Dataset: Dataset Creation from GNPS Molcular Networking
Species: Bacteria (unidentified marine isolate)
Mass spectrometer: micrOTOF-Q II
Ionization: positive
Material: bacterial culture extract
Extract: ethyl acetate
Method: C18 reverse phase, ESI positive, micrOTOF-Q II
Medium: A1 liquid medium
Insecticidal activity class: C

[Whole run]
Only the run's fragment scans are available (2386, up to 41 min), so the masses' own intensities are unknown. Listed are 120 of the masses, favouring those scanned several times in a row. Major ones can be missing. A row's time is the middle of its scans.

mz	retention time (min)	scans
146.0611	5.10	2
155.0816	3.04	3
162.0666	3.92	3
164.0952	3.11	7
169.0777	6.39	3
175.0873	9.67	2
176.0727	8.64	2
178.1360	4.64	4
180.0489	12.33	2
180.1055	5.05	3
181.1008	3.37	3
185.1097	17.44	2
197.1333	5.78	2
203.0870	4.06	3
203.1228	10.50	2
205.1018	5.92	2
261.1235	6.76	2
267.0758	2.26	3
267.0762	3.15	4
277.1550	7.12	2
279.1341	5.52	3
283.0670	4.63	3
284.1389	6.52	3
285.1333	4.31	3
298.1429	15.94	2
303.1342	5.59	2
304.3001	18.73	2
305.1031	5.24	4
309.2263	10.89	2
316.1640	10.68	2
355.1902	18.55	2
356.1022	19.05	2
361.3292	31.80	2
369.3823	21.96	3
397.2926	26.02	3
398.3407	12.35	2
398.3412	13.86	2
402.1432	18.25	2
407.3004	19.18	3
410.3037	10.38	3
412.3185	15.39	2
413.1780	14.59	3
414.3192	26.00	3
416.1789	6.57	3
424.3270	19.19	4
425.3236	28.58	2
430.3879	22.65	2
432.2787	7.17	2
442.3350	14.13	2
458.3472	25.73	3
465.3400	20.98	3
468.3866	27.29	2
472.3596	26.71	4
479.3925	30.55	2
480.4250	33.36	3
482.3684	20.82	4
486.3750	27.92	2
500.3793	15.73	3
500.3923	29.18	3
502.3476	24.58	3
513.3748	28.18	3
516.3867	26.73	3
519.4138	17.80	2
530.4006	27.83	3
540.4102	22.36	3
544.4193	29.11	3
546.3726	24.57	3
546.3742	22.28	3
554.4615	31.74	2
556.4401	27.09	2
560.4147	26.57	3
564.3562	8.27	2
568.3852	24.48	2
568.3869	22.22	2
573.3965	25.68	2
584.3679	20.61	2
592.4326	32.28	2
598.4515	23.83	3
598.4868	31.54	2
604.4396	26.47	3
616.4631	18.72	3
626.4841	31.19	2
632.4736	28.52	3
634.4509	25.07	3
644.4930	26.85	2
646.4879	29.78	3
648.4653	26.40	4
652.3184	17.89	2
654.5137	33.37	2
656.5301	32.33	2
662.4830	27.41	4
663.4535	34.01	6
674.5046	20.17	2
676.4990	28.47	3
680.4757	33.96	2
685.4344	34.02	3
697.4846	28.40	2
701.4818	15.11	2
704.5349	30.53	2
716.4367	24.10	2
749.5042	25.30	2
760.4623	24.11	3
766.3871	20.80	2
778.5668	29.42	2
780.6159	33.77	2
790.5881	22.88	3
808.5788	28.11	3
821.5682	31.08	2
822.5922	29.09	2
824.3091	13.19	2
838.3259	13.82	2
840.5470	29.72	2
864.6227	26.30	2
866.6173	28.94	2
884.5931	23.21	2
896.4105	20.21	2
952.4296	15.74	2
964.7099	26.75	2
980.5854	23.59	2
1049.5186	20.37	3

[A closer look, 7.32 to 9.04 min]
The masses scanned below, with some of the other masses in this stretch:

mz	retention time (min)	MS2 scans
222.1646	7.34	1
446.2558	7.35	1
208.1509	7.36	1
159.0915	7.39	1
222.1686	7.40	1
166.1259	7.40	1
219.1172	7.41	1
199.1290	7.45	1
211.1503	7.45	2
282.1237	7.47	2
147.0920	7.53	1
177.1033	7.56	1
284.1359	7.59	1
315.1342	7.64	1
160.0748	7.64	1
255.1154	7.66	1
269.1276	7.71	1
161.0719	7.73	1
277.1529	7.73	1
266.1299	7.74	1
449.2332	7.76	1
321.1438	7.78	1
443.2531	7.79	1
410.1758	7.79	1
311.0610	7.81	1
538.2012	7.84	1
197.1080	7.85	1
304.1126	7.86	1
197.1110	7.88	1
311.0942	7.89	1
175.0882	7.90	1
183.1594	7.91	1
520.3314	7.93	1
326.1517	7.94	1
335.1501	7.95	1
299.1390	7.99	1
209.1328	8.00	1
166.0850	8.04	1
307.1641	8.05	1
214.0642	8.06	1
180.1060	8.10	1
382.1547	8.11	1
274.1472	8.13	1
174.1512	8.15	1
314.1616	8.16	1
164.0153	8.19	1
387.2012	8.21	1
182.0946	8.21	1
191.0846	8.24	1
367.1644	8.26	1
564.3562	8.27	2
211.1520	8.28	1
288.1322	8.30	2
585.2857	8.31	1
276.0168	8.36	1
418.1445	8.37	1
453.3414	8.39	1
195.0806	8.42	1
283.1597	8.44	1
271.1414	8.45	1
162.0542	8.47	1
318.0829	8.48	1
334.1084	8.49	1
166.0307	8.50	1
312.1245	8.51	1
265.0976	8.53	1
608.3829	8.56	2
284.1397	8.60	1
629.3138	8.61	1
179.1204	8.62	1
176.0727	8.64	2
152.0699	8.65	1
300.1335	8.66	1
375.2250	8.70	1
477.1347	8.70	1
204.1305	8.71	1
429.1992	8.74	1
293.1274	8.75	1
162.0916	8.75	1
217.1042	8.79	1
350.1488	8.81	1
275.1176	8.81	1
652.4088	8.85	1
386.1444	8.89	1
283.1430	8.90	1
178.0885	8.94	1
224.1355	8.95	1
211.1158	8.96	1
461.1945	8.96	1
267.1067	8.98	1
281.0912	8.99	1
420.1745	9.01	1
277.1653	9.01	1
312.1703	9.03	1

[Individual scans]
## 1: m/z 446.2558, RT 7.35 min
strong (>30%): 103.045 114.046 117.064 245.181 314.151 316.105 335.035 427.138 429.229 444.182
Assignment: Precursor loses NH3 to 429.229. Small ions: 117.064 C4H9N2O2+.

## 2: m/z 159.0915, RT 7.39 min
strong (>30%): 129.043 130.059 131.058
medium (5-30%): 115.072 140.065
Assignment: Tentative composition C10H11N2+. Some main peaks are unassigned, so the spectrum may be mixed.

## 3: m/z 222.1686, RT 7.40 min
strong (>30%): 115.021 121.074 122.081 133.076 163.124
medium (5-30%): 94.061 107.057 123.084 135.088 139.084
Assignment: Tentative composition C11H20N5+. This spectrum alone may not be enough to confirm it. Some main peaks are unassigned, so the spectrum may be mixed.

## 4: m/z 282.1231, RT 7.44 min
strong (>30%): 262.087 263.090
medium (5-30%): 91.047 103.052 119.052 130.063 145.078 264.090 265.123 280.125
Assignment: Tentative composition C16H16N3O2+. This ion alone may not settle the call. Some main peaks are unassigned, so the spectrum may be mixed.

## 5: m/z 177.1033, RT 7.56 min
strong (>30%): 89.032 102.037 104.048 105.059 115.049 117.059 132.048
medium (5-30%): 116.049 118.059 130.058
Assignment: Tentative composition C10H13N2O+. Some main peaks are unassigned, so the spectrum may be mixed.

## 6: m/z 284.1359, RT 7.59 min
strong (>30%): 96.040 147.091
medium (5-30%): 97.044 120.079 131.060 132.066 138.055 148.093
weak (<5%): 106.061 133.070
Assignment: Tentative composition C16H18N3O2+.
Annotated peaks: m/z 120.079 C8H10N+; m/z 131.060 C8H7N2+; m/z 138.055 C7H8NO2+; m/z 147.091 C9H11N2+

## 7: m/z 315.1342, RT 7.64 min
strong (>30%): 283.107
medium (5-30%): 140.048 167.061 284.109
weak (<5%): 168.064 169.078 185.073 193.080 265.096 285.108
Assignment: C17H19N2O4+; most likely C17H18N2O4 as [M+H]+. No structure assigned.
Annotated peaks: m/z 140.048 C10H6N+; m/z 167.061 C11H7N2+; m/z 283.107 C16H15N2O3+ loss of CH4O

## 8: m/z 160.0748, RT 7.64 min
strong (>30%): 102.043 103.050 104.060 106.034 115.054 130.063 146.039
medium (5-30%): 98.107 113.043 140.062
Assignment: Precursor loses CH2O to 130.063, CH3NO to 115.054.

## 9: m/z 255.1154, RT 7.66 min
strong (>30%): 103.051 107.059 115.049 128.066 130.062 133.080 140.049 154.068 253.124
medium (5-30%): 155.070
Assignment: Tentative composition C15H15N2O2+. A better scan would help confirm this.

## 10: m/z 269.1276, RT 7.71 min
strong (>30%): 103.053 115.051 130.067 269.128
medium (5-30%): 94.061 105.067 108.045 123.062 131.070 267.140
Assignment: Tentative composition C16H17N2O2+.

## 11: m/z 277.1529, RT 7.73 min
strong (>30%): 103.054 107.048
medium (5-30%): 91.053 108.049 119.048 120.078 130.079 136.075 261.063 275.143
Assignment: Tentative composition C15H21N2O3+.
Annotated peaks: m/z 91.053 C7H7+; m/z 103.054 C8H7+; m/z 107.048 C7H7O+; m/z 119.048 C8H7O+; m/z 136.075 C8H10NO+
Ranked candidates for C15H20N2O3 [M+H]+: Cyclo(Tyr-Leu), CC(C)CC1NC(=O)C(Cc2ccc(O)cc2)NC1=O (15%); not listed (85%)

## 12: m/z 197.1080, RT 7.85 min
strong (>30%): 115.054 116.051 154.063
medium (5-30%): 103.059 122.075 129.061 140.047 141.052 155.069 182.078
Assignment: C13H13N2+; most likely C13H12N2 as [M+H]+. No structure assigned.
Annotated peaks: m/z 115.054 C9H7+ loss of C4H6N2; m/z 140.047 C10H6N+ loss of C3H7N; m/z 154.063 C11H8N+ loss of C2H5N
Ranked candidates for C13H12N2 [M+H]+: Marinoquinoline G, Cc1c2nccc-2c2ccccc2n1C (18%); Ethylbeta-carboline, CCc1nccc2c1[nH]c1ccccc12 (10%); not listed (72%)

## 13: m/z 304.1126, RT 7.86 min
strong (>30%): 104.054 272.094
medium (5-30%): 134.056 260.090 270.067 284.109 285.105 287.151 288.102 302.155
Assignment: Candidate ion formulas, none certain: C15H18N3O2S+, score 0.13.

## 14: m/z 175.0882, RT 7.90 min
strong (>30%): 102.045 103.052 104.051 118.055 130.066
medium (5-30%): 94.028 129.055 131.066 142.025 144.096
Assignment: C10H11N2O+; most likely C10H10N2O as [M+H]+. No structure assigned. A better scan would help confirm this.
Annotated peaks: m/z 94.028 C5H4NO+ loss of C5H7N; m/z 103.052 C8H7+ loss of C2H4N2O; m/z 104.051 C7H6N+ loss of C3H5NO; m/z 130.066 C9H8N+ loss of CH3NO
Ranked candidates for C10H10N2O [M+H]+: indole-3-acetamide, NC(=O)Cc1c[nH]c2ccccc12 (35%); 3,3a,8,8a-Tetrahydropyrrolo[2,3-b]indol-2(1H)-one, O=C1CC2c3ccccc3NC2N1 (3%); not listed (62%)

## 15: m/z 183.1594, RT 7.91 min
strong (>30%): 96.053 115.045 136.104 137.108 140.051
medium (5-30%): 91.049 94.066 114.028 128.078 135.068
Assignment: Small ions: 137.108 C8H13N2+, 94.066 C6H8N+.

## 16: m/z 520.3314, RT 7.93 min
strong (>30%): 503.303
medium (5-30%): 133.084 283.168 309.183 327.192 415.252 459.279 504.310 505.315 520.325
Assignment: [M+NH4]+ of C22H46O12, probably undecaethylene glycol, OCCOCCOCCOCCOCCOCCOCCOCCOCCOCCOCCO. Class: Organooxygen compounds. A better scan would help confirm this.
Annotated peaks: m/z 133.084 C6H13O3+; m/z 283.168 C19H23O2+; m/z 415.252 C18H39O10+; m/z 459.279 C20H43O11+ loss of C2H7NO; m/z 503.303 C22H47O12+ loss of NH3; m/z 520.325 C22H50NO12+ (precursor)
Ranked candidates for C22H46O12 [M+NH4]+: undecaethylene glycol, OCCOCCOCCOCCOCCOCCOCCOCCOCCOCCOCCO (75%); not listed (25%)

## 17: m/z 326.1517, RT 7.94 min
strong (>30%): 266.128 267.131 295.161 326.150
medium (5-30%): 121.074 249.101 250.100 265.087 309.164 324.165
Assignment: Precursor loses C2H4O2 to 266.128.

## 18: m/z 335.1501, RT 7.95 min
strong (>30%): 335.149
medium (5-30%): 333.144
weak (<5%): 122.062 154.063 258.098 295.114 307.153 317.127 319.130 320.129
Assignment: Precursor loses CO to 307.153.

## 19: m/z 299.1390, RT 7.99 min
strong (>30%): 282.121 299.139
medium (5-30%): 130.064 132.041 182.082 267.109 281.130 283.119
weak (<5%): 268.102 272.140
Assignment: C17H19N2O3+; most likely C17H18N2O3 as [M+H]+. No structure assigned.
Annotated peaks: m/z 130.064 C9H8N+; m/z 267.109 C16H15N2O2+ loss of CH4O; m/z 281.130 C17H17N2O2+ loss of H2O; m/z 299.139 C17H19N2O3+ (precursor)

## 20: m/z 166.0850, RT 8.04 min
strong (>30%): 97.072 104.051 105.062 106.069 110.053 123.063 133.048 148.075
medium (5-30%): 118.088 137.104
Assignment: Tentative composition C9H12NO2+. A better scan would help confirm this. Some main peaks are unassigned, so the spectrum may be mixed.

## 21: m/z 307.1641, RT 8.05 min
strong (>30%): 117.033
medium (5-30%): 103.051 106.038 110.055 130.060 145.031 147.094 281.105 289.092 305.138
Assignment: Tentatively COc1cc(C=CC(=O)NCCCCNC(C)=O)ccc1O or a related isomer (C16H22N2O4, [M+H]+).
Annotated peaks: m/z 103.051 C3H7N2O2+; m/z 117.033 C8H5O+
Ranked candidates for C16H22N2O4 [M+H]+: COc1cc(C=CC(=O)NCCCCNC(C)=O)ccc1O (15%); not listed (85%)

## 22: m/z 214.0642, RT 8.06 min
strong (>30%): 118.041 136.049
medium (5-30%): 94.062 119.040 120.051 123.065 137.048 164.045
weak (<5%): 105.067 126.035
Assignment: Candidate ion formulas, none certain: C8H12N3O2S+, score 0.18.

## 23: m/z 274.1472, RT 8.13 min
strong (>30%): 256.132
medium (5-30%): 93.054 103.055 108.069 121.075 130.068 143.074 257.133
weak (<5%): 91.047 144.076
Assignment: Candidate ion formulas, none certain: C16H20NO3+, score 0.14. Small ions: 93.054 C3H9O3+.

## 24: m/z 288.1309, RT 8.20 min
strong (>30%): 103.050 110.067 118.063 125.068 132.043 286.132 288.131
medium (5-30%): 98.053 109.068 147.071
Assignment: Tentative composition C15H18N3O3+. A better scan would help confirm this. Some main peaks are unassigned, so the spectrum may be mixed.

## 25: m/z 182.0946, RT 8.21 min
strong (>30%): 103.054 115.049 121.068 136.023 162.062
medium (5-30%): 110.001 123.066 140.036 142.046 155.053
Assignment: Unassigned.

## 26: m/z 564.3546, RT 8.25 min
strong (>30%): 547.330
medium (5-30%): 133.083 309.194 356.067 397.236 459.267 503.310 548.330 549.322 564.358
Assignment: [M+NH4]+ of C24H50O13; best candidate, uncertain: dodecaethylene glycol, OCCOCCOCCOCCOCCOCCOCCOCCOCCOCCOCCOCCO. A better scan would help confirm this.
Annotated peaks: m/z 133.083 C6H13O3+; m/z 547.330 C24H51O13+ loss of NH3; m/z 548.330 C23H50NO13+ loss of CH4; m/z 564.358 C24H54NO13+ (precursor)
Ranked candidates for C24H50O13 [M+NH4]+: dodecaethylene glycol, OCCOCCOCCOCCOCCOCCOCCOCCOCCOCCOCCOCCO (64%); not listed (36%)

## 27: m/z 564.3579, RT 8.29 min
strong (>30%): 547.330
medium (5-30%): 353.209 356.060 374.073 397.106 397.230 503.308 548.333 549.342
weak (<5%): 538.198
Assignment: [M+NH4]+ of C24H50O13, probably dodecaethylene glycol, OCCOCCOCCOCCOCCOCCOCCOCCOCCOCCOCCOCCO. A better scan would help confirm this.
Annotated peaks: m/z 503.308 C22H47O12+ loss of C2H7NO; m/z 547.330 C24H51O13+ loss of NH3
Ranked candidates for C24H50O13 [M+NH4]+: dodecaethylene glycol, OCCOCCOCCOCCOCCOCCOCCOCCOCCOCCOCCOCCO (72%); not listed (28%)

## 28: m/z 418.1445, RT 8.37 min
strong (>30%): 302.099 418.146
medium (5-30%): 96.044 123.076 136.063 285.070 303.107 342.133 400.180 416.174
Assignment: Candidate ion formulas, none certain: C20H24N3O5S+, score 0.25.

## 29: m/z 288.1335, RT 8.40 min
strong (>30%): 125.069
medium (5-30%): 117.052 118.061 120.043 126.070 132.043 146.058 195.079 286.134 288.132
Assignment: Tentative composition C15H18N3O3+.
Annotated peaks: m/z 118.061 C3H8N3O2+; m/z 120.043 C7H6NO+; m/z 125.069 C6H9N2O+; m/z 132.043 C8H6NO+; m/z 146.058 C9H8NO+; m/z 195.079 C14H11O+ loss of CH7N3O2; m/z 288.132 C15H18N3O3+ (precursor)

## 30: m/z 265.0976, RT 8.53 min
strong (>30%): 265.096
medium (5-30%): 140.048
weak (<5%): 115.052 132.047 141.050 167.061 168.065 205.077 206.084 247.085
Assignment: C16H13N2O2+; most likely C16H12N2O2 as [M+H]+. No structure assigned.
Annotated peaks: m/z 115.052 C9H7+; m/z 140.048 C10H6N+; m/z 167.061 C11H7N2+ loss of C5H6O2; m/z 205.077 C14H9N2+ loss of C2H4O2; m/z 247.085 C16H11N2O+ loss of H2O; m/z 265.096 C16H13N2O2+ (precursor)
Ranked candidates for C16H12N2O2 [M+H]+: Perlolyrine, OCc1ccc(-c2nccc3c2[nH]c2ccccc23)o1 (23%); OCc1ccc(-c2nccc3[nH]c4ccccc4c23)o1 (7%); not listed (70%)

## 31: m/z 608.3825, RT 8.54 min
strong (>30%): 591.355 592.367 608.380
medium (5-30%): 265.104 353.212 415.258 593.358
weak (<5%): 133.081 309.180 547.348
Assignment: [M+NH4]+ of C26H54O14, probably HO-PEG13-OH, OCCOCCOCCOCCOCCOCCOCCOCCOCCOCCOCCOCCOCCO.
Annotated peaks: m/z 265.104 C14H17O5+; m/z 309.180 C21H25O2+; m/z 591.355 C26H55O14+ loss of NH3; m/z 608.380 C26H58NO14+ (precursor)
Ranked candidates for C26H54O14 [M+NH4]+: HO-PEG13-OH, OCCOCCOCCOCCOCCOCCOCCOCCOCCOCCOCCOCCOCCO (71%); not listed (29%)

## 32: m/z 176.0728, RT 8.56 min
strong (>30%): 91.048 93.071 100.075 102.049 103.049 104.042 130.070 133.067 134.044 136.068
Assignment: Precursor loses HNCO to 133.067. Small ions: 93.071 C7H9+.

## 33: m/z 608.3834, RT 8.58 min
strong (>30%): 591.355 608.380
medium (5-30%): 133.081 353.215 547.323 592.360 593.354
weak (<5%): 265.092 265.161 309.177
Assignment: [M+NH4]+ of C26H54O14, probably HO-PEG13-OH, OCCOCCOCCOCCOCCOCCOCCOCCOCCOCCOCCOCCOCCO.
Annotated peaks: m/z 591.355 C26H55O14+ loss of NH3; m/z 608.380 C26H58NO14+ (precursor)
Ranked candidates for C26H54O14 [M+NH4]+: HO-PEG13-OH, OCCOCCOCCOCCOCCOCCOCCOCCOCCOCCOCCOCCOCCO (72%); not listed (28%)

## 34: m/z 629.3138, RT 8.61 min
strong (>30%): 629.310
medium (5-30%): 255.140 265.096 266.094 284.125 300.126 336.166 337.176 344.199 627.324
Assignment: Elutes with scan 31, and the two masses fit one molecule, C26H54O14, as [M+NH4]+ there and [M+K]+ here. [M+K]+ of C26H54O14; best candidate, uncertain: HO-PEG13-OH, OCCOCCOCCOCCOCCOCCOCCOCCOCCOCCOCCOCCOCCO. This ion alone may not settle the call.
Annotated peaks: m/z 255.140 C10H23O7+; m/z 265.096 C16H18KO+; m/z 629.310 C26H54KO14+ (precursor)

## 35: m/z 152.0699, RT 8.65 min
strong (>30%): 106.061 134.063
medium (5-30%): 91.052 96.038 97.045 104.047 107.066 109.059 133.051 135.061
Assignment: C8H10NO2+; most likely C8H9NO2 as [M+H]+. No structure assigned.

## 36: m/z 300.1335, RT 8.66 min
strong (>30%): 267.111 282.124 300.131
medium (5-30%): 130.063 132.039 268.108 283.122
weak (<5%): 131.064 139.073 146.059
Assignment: C16H18N3O3+; most likely C16H17N3O3 as [M+H]+. No structure assigned.

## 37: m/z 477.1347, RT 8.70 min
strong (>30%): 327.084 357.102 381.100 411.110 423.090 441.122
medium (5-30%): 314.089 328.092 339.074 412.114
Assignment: C23H25O11+; most likely C23H24O11 as [M+H]+. No structure assigned. A better scan would help confirm this.
Annotated peaks: m/z 327.084 C18H15O6+; m/z 411.110 C22H19O8+; m/z 423.090 C19H19O11+ loss of C4H6

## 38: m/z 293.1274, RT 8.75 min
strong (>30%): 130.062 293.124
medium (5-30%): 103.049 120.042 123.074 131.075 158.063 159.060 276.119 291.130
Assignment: Tentative composition C18H17N2O2+. A better scan would help confirm this. Some main peaks are unassigned, so the spectrum may be mixed.

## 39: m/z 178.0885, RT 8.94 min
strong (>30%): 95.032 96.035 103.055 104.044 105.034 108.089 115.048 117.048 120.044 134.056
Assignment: Precursor loses C2H5NO2 to 103.055.

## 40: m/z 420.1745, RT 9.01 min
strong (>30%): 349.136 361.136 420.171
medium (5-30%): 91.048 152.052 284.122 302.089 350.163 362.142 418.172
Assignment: Candidate ion formulas, none certain: C24H26N3O2S+, score 0.12.

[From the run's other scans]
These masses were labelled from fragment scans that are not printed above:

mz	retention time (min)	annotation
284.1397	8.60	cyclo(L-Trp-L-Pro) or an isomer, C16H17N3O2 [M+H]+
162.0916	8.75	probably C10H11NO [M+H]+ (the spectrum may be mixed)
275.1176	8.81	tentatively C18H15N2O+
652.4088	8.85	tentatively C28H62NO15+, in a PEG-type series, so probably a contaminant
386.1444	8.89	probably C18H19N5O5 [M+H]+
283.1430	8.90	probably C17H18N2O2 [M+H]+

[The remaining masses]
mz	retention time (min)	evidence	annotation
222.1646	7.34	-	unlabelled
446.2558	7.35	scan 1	unlabelled
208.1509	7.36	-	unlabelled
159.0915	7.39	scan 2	tentatively C10H11N2+ (the spectrum may be mixed)
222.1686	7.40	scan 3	tentatively C11H20N5+ (the spectrum may be mixed)
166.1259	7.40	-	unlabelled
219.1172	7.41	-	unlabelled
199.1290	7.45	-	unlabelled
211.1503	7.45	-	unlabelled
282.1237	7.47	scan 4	tentatively C16H16N3O2+ (the spectrum may be mixed)
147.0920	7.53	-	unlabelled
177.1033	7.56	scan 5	tentatively C10H13N2O+ (the spectrum may be mixed)
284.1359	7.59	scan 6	tentatively C16H18N3O2+
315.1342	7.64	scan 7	probably C17H18N2O4 [M+H]+
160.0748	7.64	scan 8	unlabelled
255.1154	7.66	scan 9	tentatively C15H15N2O2+
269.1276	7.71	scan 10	tentatively C16H17N2O2+
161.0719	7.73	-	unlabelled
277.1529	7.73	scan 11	tentatively C15H21N2O3+
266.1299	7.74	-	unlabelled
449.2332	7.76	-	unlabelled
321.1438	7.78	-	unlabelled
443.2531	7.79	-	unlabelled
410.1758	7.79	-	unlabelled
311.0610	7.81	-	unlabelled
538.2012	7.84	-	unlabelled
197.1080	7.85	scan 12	probably C13H12N2 [M+H]+
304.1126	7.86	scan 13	unlabelled
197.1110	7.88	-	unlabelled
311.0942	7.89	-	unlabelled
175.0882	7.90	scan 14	probably C10H10N2O [M+H]+
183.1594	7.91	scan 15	unlabelled
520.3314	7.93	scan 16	likely undecaethylene glycol, C22H46O12 [M+NH4]+, usually a lab contaminant
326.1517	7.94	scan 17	unlabelled
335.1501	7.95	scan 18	unlabelled
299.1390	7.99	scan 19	probably C17H18N2O3 [M+H]+
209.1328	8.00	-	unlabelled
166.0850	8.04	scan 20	tentatively C9H12NO2+ (the spectrum may be mixed)
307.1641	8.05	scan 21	tentatively COc1cc(C=CC(=O)NCCCCNC(C)=O)ccc1O or an isomer, C16H22N2O4 [M+H]+
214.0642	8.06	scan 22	unlabelled
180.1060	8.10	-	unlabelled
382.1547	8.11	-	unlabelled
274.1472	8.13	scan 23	unlabelled
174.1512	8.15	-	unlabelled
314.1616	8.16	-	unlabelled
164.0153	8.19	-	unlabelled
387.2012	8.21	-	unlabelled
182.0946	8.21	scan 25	unlabelled
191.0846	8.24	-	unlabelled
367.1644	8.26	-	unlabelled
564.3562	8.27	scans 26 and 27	likely dodecaethylene glycol, C24H50O13 [M+NH4]+, usually a lab contaminant
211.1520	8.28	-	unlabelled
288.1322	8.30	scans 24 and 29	tentatively C15H18N3O3+ (the spectrum may be mixed)
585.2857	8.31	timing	probably [M+K]+ of the molecule that gives 564.3562 (likely dodecaethylene glycol), usually a lab contaminant
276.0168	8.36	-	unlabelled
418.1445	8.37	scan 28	unlabelled
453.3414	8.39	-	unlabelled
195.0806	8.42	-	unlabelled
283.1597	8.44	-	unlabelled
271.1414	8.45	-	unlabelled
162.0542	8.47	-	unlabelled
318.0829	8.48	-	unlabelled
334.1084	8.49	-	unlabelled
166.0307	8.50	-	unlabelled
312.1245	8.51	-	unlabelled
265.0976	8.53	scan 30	probably C16H12N2O2 [M+H]+
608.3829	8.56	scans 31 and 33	likely HO-PEG13-OH, C26H54O14 [M+NH4]+, usually a lab contaminant
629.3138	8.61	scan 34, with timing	probably [M+K]+ of the molecule that gives 608.3829 (likely HO-PEG13-OH), usually a lab contaminant
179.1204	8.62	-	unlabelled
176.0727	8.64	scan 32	unlabelled
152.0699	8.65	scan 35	probably C8H9NO2 [M+H]+
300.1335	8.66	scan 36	probably C16H17N3O3 [M+H]+
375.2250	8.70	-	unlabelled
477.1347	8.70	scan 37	probably C23H24O11 [M+H]+
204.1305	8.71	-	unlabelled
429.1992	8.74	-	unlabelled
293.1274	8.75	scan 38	tentatively C18H17N2O2+ (the spectrum may be mixed)
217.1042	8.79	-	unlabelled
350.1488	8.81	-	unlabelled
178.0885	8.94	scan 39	unlabelled
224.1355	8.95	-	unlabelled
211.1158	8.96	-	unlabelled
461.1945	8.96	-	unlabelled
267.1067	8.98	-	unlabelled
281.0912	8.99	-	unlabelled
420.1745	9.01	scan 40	unlabelled
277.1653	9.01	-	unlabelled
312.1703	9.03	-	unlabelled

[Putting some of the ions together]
- At 8.27 min, 2 masses probably come from one molecule, likely dodecaethylene glycol (C24H50O13), usually a lab contaminant: 564.3562 [M+NH4]+ and 585.2857 [M+K]+.
- At 8.56 min, 2 masses probably come from one molecule, likely HO-PEG13-OH (C26H54O14), usually a lab contaminant: 608.3829 [M+NH4]+ and 629.3138 [M+K]+.